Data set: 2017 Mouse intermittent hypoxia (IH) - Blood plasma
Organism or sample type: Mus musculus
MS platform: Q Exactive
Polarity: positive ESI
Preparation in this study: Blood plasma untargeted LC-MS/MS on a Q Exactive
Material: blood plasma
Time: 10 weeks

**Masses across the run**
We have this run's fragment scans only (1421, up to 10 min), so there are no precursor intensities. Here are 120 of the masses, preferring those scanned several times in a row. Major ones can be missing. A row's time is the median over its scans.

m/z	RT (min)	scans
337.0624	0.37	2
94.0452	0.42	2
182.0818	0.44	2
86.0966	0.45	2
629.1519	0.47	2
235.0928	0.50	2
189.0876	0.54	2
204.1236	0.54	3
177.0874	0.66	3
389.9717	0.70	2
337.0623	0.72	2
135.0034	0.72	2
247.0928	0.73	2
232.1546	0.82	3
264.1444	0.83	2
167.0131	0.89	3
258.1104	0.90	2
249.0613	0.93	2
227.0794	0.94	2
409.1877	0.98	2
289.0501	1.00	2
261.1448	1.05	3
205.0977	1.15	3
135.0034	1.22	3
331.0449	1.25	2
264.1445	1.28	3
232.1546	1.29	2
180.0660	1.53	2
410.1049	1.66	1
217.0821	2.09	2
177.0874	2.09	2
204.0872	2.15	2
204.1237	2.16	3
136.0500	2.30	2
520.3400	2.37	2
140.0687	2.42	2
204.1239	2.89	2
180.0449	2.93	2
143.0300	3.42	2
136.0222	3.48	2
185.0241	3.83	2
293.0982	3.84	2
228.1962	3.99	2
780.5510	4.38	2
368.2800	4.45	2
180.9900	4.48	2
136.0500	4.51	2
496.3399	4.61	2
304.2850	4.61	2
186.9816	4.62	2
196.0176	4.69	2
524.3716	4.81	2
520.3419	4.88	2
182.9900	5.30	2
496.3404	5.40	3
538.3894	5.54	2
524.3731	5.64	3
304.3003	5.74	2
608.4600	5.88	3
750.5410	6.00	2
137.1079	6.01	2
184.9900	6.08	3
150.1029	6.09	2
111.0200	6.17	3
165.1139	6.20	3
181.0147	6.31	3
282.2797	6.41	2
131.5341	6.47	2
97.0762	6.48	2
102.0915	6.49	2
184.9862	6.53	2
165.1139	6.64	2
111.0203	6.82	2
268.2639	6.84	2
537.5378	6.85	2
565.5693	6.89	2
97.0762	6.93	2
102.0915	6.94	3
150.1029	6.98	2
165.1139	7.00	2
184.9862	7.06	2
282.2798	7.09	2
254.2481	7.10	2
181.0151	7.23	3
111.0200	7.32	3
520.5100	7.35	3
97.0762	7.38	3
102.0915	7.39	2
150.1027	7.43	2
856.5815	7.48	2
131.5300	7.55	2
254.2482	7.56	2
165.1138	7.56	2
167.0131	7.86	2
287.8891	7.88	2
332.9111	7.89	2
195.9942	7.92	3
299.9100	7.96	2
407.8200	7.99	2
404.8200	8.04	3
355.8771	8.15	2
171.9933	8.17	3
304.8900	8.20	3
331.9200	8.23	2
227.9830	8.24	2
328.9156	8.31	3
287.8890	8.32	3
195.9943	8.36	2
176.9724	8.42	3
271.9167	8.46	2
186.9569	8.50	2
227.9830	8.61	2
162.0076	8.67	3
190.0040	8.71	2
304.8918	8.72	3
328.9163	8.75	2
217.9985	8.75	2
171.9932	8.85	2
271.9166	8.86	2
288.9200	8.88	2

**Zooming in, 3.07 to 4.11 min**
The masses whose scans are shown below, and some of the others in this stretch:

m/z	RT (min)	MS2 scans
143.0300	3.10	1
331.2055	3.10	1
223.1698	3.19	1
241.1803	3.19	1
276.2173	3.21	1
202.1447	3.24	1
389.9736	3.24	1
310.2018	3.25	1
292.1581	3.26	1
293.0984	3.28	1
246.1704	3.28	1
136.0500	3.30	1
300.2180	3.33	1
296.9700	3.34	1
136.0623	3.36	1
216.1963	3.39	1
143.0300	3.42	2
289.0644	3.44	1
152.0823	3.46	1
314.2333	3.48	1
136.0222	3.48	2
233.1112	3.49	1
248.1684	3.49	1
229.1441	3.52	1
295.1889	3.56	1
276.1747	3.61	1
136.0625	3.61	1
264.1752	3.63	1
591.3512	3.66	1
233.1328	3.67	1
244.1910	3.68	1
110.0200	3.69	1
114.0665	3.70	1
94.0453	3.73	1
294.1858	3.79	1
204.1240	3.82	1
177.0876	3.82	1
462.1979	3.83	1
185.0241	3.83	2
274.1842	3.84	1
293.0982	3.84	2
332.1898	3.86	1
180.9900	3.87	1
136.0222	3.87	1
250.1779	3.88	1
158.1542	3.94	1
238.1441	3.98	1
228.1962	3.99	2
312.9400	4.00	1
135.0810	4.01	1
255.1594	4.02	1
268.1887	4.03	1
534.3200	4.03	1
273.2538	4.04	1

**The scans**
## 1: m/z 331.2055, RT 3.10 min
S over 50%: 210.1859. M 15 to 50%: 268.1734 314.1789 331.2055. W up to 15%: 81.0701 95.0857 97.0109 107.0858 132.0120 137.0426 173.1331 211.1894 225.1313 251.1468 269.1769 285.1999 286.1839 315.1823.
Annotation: The ion is C16H31N2O3S+. Class: Carboxylic acids and derivatives.
Fragment ions:
331.2055 C16H31N2O3S+ precursor
314.1789 C16H28NO3S+ (NH3 lost)
286.1839 C15H28NO2S+ (CH3NO lost)
285.1999 C15H29N2OS+ (CH2O2 lost)
268.1734 C15H26NOS+ (CH5NO2 lost)
251.1468 C15H23OS+
225.1313 C13H21OS+
210.1859 C13H24NO+
173.1331 C13H17+
137.0426 C8H9S+
132.0120 C4H6NO2S+
107.0858 C8H11+
97.0109 C5H5S+
95.0857 C7H11+
81.0701 C6H9+

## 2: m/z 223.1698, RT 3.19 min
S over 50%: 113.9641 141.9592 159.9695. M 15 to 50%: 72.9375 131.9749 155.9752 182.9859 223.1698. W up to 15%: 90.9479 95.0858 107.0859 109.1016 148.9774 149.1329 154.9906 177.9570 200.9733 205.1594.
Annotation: The ion is C14H23O2+. Another ion of the same compound would help confirm this. Some main peaks are unassigned, so the spectrum may be mixed.

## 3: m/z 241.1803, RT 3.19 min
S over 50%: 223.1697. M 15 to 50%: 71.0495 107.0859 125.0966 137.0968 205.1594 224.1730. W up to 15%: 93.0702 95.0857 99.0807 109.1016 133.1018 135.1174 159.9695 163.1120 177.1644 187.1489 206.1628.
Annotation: The ion is C14H25O3+.
Fragment ions:
223.1697 C14H23O2+ (H2O lost)
205.1594 C14H21O+ (2 H2O lost)
187.1489 C14H19+ (3 H2O lost)
177.1644 C13H21+ (CH2O2 + H2O lost)
163.1120 C11H15O+
137.0968 C9H13O+
135.1174 C10H15+
125.0966 C8H13O+
109.1016 C8H13+
107.0859 C8H11+
99.0807 C6H11O+
95.0857 C7H11+
93.0702 C7H9+
71.0495 C4H7O+

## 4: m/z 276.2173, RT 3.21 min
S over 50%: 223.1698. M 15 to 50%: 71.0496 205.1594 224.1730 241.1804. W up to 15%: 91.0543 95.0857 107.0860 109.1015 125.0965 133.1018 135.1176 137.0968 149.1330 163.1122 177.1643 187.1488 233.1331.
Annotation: Ion C14H30NO4+, likely [M+NH4]+ of C14H26O4; structure open.
Fragment ions:
241.1804 C14H25O3+ (H2O + NH3 lost)
223.1698 C14H23O2+ (2 H2O + NH3 lost)
205.1594 C14H21O+
187.1488 C14H19+
177.1643 C13H21+
163.1122 C11H15O+
149.1330 C11H17+
137.0968 C9H13O+
135.1176 C10H15+
133.1018 C10H13+
125.0965 C8H13O+
109.1015 C8H13+
107.0860 C8H11+
95.0857 C7H11+
91.0543 C7H7+
71.0496 C4H7O+

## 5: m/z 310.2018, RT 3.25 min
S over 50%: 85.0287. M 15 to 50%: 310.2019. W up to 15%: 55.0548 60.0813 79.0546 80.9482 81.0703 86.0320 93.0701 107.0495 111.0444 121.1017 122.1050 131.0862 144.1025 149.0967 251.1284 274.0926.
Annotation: Lipid: CAR 10:3 (C17H27NO4, [M+H]+).
Fragment ions:
310.2019 C17H28NO4+ precursor
251.1284 C14H19O4+ (C3H9N lost)
149.0967 C10H13O+
121.1017 C9H13+
93.0701 C7H9+
85.0287 C4H5O2+
60.0813 C3H10N+

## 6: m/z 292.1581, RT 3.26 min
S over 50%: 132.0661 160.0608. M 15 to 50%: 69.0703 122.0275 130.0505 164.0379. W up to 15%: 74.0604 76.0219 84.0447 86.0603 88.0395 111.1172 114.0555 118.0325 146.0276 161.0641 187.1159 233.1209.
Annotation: Level 4: C13H25NO4S | [M+H]+.
Fragment ions:
187.1159 C10H19OS+
164.0379 C5H10NO3S+
160.0608 C6H10NO4+
146.0276 C5H8NO2S+
132.0661 C5H10NO3+
130.0505 C5H8NO3+
122.0275 C3H8NO2S+
118.0325 C4H8NOS+
114.0555 C5H8NO2+
111.1172 C8H15+
88.0395 C3H6NO2+
86.0603 C4H8NO+
84.0447 C4H6NO+
76.0219 C2H6NS+
69.0703 C5H9+

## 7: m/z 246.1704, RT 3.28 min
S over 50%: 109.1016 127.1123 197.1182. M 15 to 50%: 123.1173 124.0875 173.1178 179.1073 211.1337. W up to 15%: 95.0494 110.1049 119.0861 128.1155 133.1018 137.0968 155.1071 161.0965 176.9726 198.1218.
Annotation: Ion C12H24NO4+, likely [M+NH4]+ of C12H20O4; structure open. Class: Keto acids and derivatives.
Fragment ions:
211.1337 C12H19O3+ (H2O + NH3 lost)
197.1182 C11H17O3+
179.1073 C11H15O2+
173.1178 C9H17O3+ (C3H7NO lost)
161.0965 C11H13O+
155.1071 C9H15O2+ (C3H9NO2 lost)
137.0968 C9H13O+
133.1018 C10H13+
127.1123 C8H15O+
123.1173 C9H15+
119.0861 C9H11+
109.1016 C8H13+
95.0494 C6H7O+

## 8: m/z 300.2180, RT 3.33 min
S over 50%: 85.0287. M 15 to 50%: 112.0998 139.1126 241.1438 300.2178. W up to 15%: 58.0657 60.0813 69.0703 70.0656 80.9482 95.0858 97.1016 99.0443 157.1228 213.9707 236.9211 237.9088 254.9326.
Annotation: Lipid: CAR 9:1 (C16H29NO4, [M+H]+).
Fragment ions:
300.2178 C16H30NO4+ precursor
241.1438 C13H21O4+ (C3H9N lost)
157.1228 C9H17O2+
139.1126 C9H15O+
99.0443 C5H7O2+
97.1016 C7H13+
85.0287 C4H5O2+
70.0656 C4H8N+
69.0703 C5H9+
60.0813 C3H10N+

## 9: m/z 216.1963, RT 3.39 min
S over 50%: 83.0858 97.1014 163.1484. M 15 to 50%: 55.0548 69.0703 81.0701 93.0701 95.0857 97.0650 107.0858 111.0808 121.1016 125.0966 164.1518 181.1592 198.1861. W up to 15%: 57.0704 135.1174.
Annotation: The ion is C12H26NO2+.
Fragment ions:
198.1861 C12H24NO+ (H2O lost)
181.1592 C12H21O+ (H2O + NH3 lost)
163.1484 C12H19+ (2 H2O + NH3 lost)
135.1174 C10H15+
121.1016 C9H13+
111.0808 C7H11O+
107.0858 C8H11+
97.1014 C7H13+
97.0650 C6H9O+
95.0857 C7H11+
93.0701 C7H9+
83.0858 C6H11+
81.0701 C6H9+
69.0703 C5H9+
57.0704 C4H9+
55.0548 C4H7+

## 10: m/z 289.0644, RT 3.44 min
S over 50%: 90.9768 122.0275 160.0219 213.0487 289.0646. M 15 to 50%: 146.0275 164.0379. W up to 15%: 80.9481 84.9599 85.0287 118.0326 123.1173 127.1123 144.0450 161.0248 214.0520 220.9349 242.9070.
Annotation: Ion formula probably C14H13N2O3S+.
Fragment ions:
289.0646 C14H13N2O3S+ precursor
213.0487 C12H9N2S+ (C2H4O3 lost)
160.0219 C9H6NS+
146.0275 C5H8NO2S+
144.0450 C9H6NO+
85.0287 C4H5O2+

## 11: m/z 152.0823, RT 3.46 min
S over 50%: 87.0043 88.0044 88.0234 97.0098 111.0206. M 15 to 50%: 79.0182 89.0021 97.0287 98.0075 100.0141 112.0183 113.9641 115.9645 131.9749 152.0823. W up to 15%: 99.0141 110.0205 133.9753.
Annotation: Ion formula probably C7H10N3O+. This spectrum alone may not be enough to confirm it. Some main peaks are unassigned, so the spectrum may be mixed.

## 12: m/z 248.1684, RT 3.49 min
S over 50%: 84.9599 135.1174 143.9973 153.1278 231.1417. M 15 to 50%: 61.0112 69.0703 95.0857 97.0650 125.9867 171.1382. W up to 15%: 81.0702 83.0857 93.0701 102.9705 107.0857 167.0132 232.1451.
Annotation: The ion is C12H26NO2S+.
Fragment ions:
231.1417 C12H23O2S+ (NH3 lost)
171.1382 C10H19O2+ (C2H7NS lost)
153.1278 C10H17O+
135.1174 C10H15+
107.0857 C8H11+
97.0650 C6H9O+
95.0857 C7H11+
93.0701 C7H9+
83.0857 C6H11+
81.0702 C6H9+
69.0703 C5H9+
61.0112 C2H5S+

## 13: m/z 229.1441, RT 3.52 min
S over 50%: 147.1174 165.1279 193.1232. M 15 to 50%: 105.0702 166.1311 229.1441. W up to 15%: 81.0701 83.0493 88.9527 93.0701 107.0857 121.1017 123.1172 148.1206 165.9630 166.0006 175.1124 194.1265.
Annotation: A weak lead: FA 12:2;O2, C12H20O4, [M+H]+.
Fragment ions:
229.1441 C12H21O4+ precursor
193.1232 C12H17O2+ (2 H2O lost)
175.1124 C12H15O+ (3 H2O lost)
165.1279 C11H17O+ (CH2O2 + H2O lost)
147.1174 C11H15+
123.1172 C9H15+
121.1017 C9H13+
107.0857 C8H11+
105.0702 C8H9+
93.0701 C7H9+
83.0493 C5H7O+
81.0701 C6H9+

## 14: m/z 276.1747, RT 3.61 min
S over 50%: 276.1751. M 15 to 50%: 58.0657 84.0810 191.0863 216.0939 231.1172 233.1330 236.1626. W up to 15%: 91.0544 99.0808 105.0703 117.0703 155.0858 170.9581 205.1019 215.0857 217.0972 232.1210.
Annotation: Ion C20H22N+, likely [M+H]+ of C20H21N; structure open.
Structure candidates for C20H21N [M+H]+, most likely first:
cyclobenzaprine, CN(C)CCC=C1c2ccccc2C=Cc2ccccc21, p=0.46
CN(C)CCC=C1C=c2ccccc2=Cc2ccccc21, p=0.06
not listed, p=0.48
Fragment ions:
276.1751 C20H22N+ precursor
233.1330 C18H17+ (C2H5N lost)
231.1172 C18H15+ (C2H7N lost)
216.0939 C17H12+•
205.1019 C16H13+ (C4H9N lost)
191.0863 C15H11+ (C5H11N lost)
155.0858 C12H11+
117.0703 C9H9+
105.0703 C8H9+
91.0544 C7H7+
84.0810 C5H10N+
58.0657 C3H8N+

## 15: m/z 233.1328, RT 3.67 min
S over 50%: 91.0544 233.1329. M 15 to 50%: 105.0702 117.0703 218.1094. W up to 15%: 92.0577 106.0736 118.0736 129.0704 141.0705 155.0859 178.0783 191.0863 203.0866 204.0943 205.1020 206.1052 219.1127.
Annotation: The ion is C18H17+.
Fragment ions:
233.1329 C18H17+ precursor
218.1094 C17H14+•
205.1020 C16H13+ (C2H4 lost)
204.0943 C16H12+•
203.0866 C16H11+ (C2H6 lost)
191.0863 C15H11+ (C3H6 lost)
155.0859 C12H11+ (C6H6 lost)
141.0705 C11H9+ (C7H8 lost)
129.0704 C10H9+
117.0703 C9H9+
105.0702 C8H9+
91.0544 C7H7+

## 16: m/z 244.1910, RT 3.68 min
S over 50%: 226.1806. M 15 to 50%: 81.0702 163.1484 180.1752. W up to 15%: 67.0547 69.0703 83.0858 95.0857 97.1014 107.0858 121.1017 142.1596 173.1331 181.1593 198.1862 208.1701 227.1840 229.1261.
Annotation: Ion C13H26NO3+, likely [M+H]+ of C13H25NO3; structure open. Class: Fatty Acyls.
Structure candidates for C13H25NO3 [M+H]+, most likely first:
13-amino-13-oxotridecanoic acid, NC(=O)CCCCCCCCCCCC(=O)O (in silico), p=0.21
not listed, p=0.79
Fragment ions:
226.1806 C13H24NO2+ (H2O lost)
208.1701 C13H22NO+ (2 H2O lost)
198.1862 C12H24NO+ (CH2O2 lost)
181.1593 C12H21O+ (CH5NO2 lost)
180.1752 C12H22N+ (CH2O2 + H2O lost)
173.1331 C13H17+
163.1484 C12H19+
142.1596 C9H20N+
121.1017 C9H13+
107.0858 C8H11+
97.1014 C7H13+
95.0857 C7H11+
83.0858 C6H11+
81.0702 C6H9+
69.0703 C5H9+
67.0547 C5H7+

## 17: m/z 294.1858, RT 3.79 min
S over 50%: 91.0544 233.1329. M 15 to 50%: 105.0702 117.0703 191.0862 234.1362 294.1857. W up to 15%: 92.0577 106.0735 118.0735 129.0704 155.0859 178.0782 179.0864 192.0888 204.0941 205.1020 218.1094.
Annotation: The ion is C20H24NO+. Class: Dibenzocycloheptenes.
Fragment ions:
294.1857 C20H24NO+ precursor
233.1329 C18H17+ (C2H7NO lost)
205.1020 C16H13+ (C4H11NO lost)
191.0862 C15H11+
179.0864 C14H11+
155.0859 C12H11+
117.0703 C9H9+
105.0702 C8H9+
91.0544 C7H7+

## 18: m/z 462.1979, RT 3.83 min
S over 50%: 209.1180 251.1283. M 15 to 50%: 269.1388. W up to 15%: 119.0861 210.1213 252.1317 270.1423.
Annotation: Ion C20H32NO11+, likely [M+NH4]+ of C20H28O11; structure open.
Fragment ions:
269.1388 C14H21O5+
251.1283 C14H19O4+
209.1180 C12H17O3+

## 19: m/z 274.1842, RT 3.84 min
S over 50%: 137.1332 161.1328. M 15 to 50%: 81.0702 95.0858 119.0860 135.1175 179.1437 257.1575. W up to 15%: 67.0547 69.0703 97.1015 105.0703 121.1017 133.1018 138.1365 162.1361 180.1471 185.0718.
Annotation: The ion is C14H28NO2S+.
Fragment ions:
257.1575 C14H25O2S+ (NH3 lost)
179.1437 C12H19O+
161.1328 C12H17+
137.1332 C10H17+
135.1175 C10H15+
133.1018 C10H13+
121.1017 C9H13+
119.0860 C9H11+
105.0703 C8H9+
97.1015 C7H13+
95.0858 C7H11+
81.0702 C6H9+
69.0703 C5H9+
67.0547 C5H7+

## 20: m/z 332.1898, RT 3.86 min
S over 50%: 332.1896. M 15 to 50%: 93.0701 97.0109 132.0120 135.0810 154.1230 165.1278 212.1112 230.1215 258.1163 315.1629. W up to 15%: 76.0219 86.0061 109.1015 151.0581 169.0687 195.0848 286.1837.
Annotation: Ion C16H30NO4S+, likely [M+H]+ of C16H29NO4S; structure open.
Structure candidates for C16H29NO4S [M+H]+, most likely first:
CCCCOC(=O)CCCCCCCC1NC(C(=O)O)CS1 (in silico), p=0.15
not listed, p=0.85
Fragment ions:
332.1896 C16H30NO4S+ precursor
315.1629 C16H27O4S+ (NH3 lost)
286.1837 C15H28NO2S+ (CH2O2 lost)
258.1163 C12H20NO3S+ (C4H10O lost)
230.1215 C11H20NO2S+
212.1112 C11H18NOS+
169.0687 C9H13OS+
165.1278 C11H17O+
154.1230 C9H16NO+
151.0581 C9H11S+
135.0810 C9H11O+
132.0120 C4H6NO2S+
109.1015 C8H13+
97.0109 C5H5S+
93.0701 C7H9+
86.0061 C3H4NS+
76.0219 C2H6NS+

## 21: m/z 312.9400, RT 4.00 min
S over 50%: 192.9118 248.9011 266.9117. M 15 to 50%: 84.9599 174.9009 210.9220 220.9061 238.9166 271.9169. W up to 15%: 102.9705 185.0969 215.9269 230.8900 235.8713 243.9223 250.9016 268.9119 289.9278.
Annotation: Reads as inorganic or metal-containing ion.

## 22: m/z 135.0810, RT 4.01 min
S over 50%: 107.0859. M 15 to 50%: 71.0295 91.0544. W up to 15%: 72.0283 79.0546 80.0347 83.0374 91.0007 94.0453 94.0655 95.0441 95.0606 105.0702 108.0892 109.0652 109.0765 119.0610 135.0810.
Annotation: Ion C9H11O+, likely [M+H]+ of C9H10O; structure open. Class: Benzene and substituted derivatives.
Structure candidates for C9H10O [M+H]+, most likely first:
2,4-Dimethylbenzaldehyde, Cc1ccc(C=O)c(C)c1, p=0.22
3,4-Dimethylbenzaldehyde, Cc1ccc(C=O)cc1C, p=0.09
3,5-Dimethylbenzaldehyde, Cc1cc(C)cc(C=O)c1, p=0.05
2,3-Dimethylbenzaldehyde, Cc1cccc(C=O)c1C, p=0.04
not listed, p=0.60
Fragment ions:
135.0810 C9H11O+ precursor
109.0652 C7H9O+ (C2H2 lost)
107.0859 C8H11+ (CO lost)
105.0702 C8H9+ (CH2O lost)
91.0544 C7H7+ (C2H4O lost)
79.0546 C6H7+ (C3H4O lost)

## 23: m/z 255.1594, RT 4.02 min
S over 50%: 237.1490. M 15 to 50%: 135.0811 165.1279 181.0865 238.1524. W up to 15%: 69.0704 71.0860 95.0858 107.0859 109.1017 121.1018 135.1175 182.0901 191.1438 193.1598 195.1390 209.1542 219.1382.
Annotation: Ion C14H23O4+, likely [M+H]+ of C14H22O4; structure open.
Fragment ions:
237.1490 C14H21O3+ (H2O lost)
219.1382 C14H19O2+ (2 H2O lost)
209.1542 C13H21O2+ (CH2O2 lost)
195.1390 C12H19O2+ (C2H4O2 lost)
191.1438 C13H19O+ (CH2O2 + H2O lost)
181.0865 C10H13O3+ (C4H10O lost)
165.1279 C11H17O+ (C3H6O3 lost)
135.1175 C10H15+
135.0811 C9H11O+
121.1018 C9H13+
109.1017 C8H13+
95.0858 C7H11+
71.0860 C5H11+
69.0704 C5H9+

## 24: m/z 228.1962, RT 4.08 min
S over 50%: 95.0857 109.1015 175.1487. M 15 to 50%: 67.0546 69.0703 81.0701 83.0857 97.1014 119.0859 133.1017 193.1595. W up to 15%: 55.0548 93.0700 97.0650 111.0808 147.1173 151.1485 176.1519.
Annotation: The ion is C13H26NO2+. Class: Fatty Acyls.
Fragment ions:
193.1595 C13H21O+ (H2O + NH3 lost)
175.1487 C13H19+ (2 H2O + NH3 lost)
151.1485 C11H19+ (C2H7NO2 lost)
147.1173 C11H15+
133.1017 C10H13+
119.0859 C9H11+
111.0808 C7H11O+
109.1015 C8H13+
97.1014 C7H13+
97.0650 C6H9O+
95.0857 C7H11+
93.0700 C7H9+
83.0857 C6H11+
81.0701 C6H9+
69.0703 C5H9+
67.0546 C5H7+
55.0548 C4H7+

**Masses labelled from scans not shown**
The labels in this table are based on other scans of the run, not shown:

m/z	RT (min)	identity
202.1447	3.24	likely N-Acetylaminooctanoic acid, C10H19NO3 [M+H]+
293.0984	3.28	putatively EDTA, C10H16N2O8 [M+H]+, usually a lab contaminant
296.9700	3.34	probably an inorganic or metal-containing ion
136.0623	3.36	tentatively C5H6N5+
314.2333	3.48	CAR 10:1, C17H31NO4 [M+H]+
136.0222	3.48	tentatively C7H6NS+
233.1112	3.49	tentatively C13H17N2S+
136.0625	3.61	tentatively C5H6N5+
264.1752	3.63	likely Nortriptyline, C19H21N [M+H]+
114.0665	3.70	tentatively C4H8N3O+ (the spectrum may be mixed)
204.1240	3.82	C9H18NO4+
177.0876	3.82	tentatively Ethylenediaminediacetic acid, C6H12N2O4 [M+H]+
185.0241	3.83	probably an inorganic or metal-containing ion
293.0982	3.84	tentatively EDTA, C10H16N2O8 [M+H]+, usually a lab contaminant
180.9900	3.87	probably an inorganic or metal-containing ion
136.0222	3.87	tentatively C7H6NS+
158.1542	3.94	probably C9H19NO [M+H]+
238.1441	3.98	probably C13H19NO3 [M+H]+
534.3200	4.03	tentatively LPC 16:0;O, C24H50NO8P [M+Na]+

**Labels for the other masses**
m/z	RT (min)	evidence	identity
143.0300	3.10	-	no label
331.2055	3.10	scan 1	C16H31N2O3S+
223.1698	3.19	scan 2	probably C14H23O2+ (the spectrum may be mixed)
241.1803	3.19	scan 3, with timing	probably [M+H-H2O]+ of the molecule that gives 276.2173 (C14H26O4)
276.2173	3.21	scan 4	probably C14H26O4 [M+NH4]+
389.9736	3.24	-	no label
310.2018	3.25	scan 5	CAR 10:3, C17H27NO4 [M+H]+
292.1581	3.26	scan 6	probably C13H25NO4S [M+H]+
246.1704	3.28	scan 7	probably C12H20O4 [M+NH4]+
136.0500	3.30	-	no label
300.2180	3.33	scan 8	CAR 9:1, C16H29NO4 [M+H]+
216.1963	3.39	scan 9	C12H26NO2+
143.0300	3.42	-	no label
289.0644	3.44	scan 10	tentatively C14H13N2O3S+
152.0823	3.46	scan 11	tentatively C7H10N3O+ (the spectrum may be mixed)
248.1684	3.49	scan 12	C12H26NO2S+
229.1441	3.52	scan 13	tentatively FA 12:2;O2, C12H20O4 [M+H]+
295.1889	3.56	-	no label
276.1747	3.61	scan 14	probably C20H21N [M+H]+
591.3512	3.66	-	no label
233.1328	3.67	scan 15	C18H17+
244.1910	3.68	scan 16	probably C13H25NO3 [M+H]+
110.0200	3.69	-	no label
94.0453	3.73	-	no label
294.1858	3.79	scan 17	C20H24NO+
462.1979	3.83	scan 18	probably C20H28O11 [M+NH4]+
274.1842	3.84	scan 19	C14H28NO2S+
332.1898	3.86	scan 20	probably C16H29NO4S [M+H]+
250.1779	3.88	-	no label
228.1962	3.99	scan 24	C13H26NO2+
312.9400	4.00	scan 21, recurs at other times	probably an inorganic or metal-containing ion (perhaps background, or a peak's tail)
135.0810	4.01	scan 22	probably C9H10O [M+H]+
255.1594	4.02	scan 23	probably C14H22O4 [M+H]+
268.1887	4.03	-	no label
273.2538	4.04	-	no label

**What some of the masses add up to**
- At 3.21 min, 2 masses probably come from one molecule, C14H26O4: 276.2173 [M+NH4]+ and 241.1803 [M+H-H2O]+.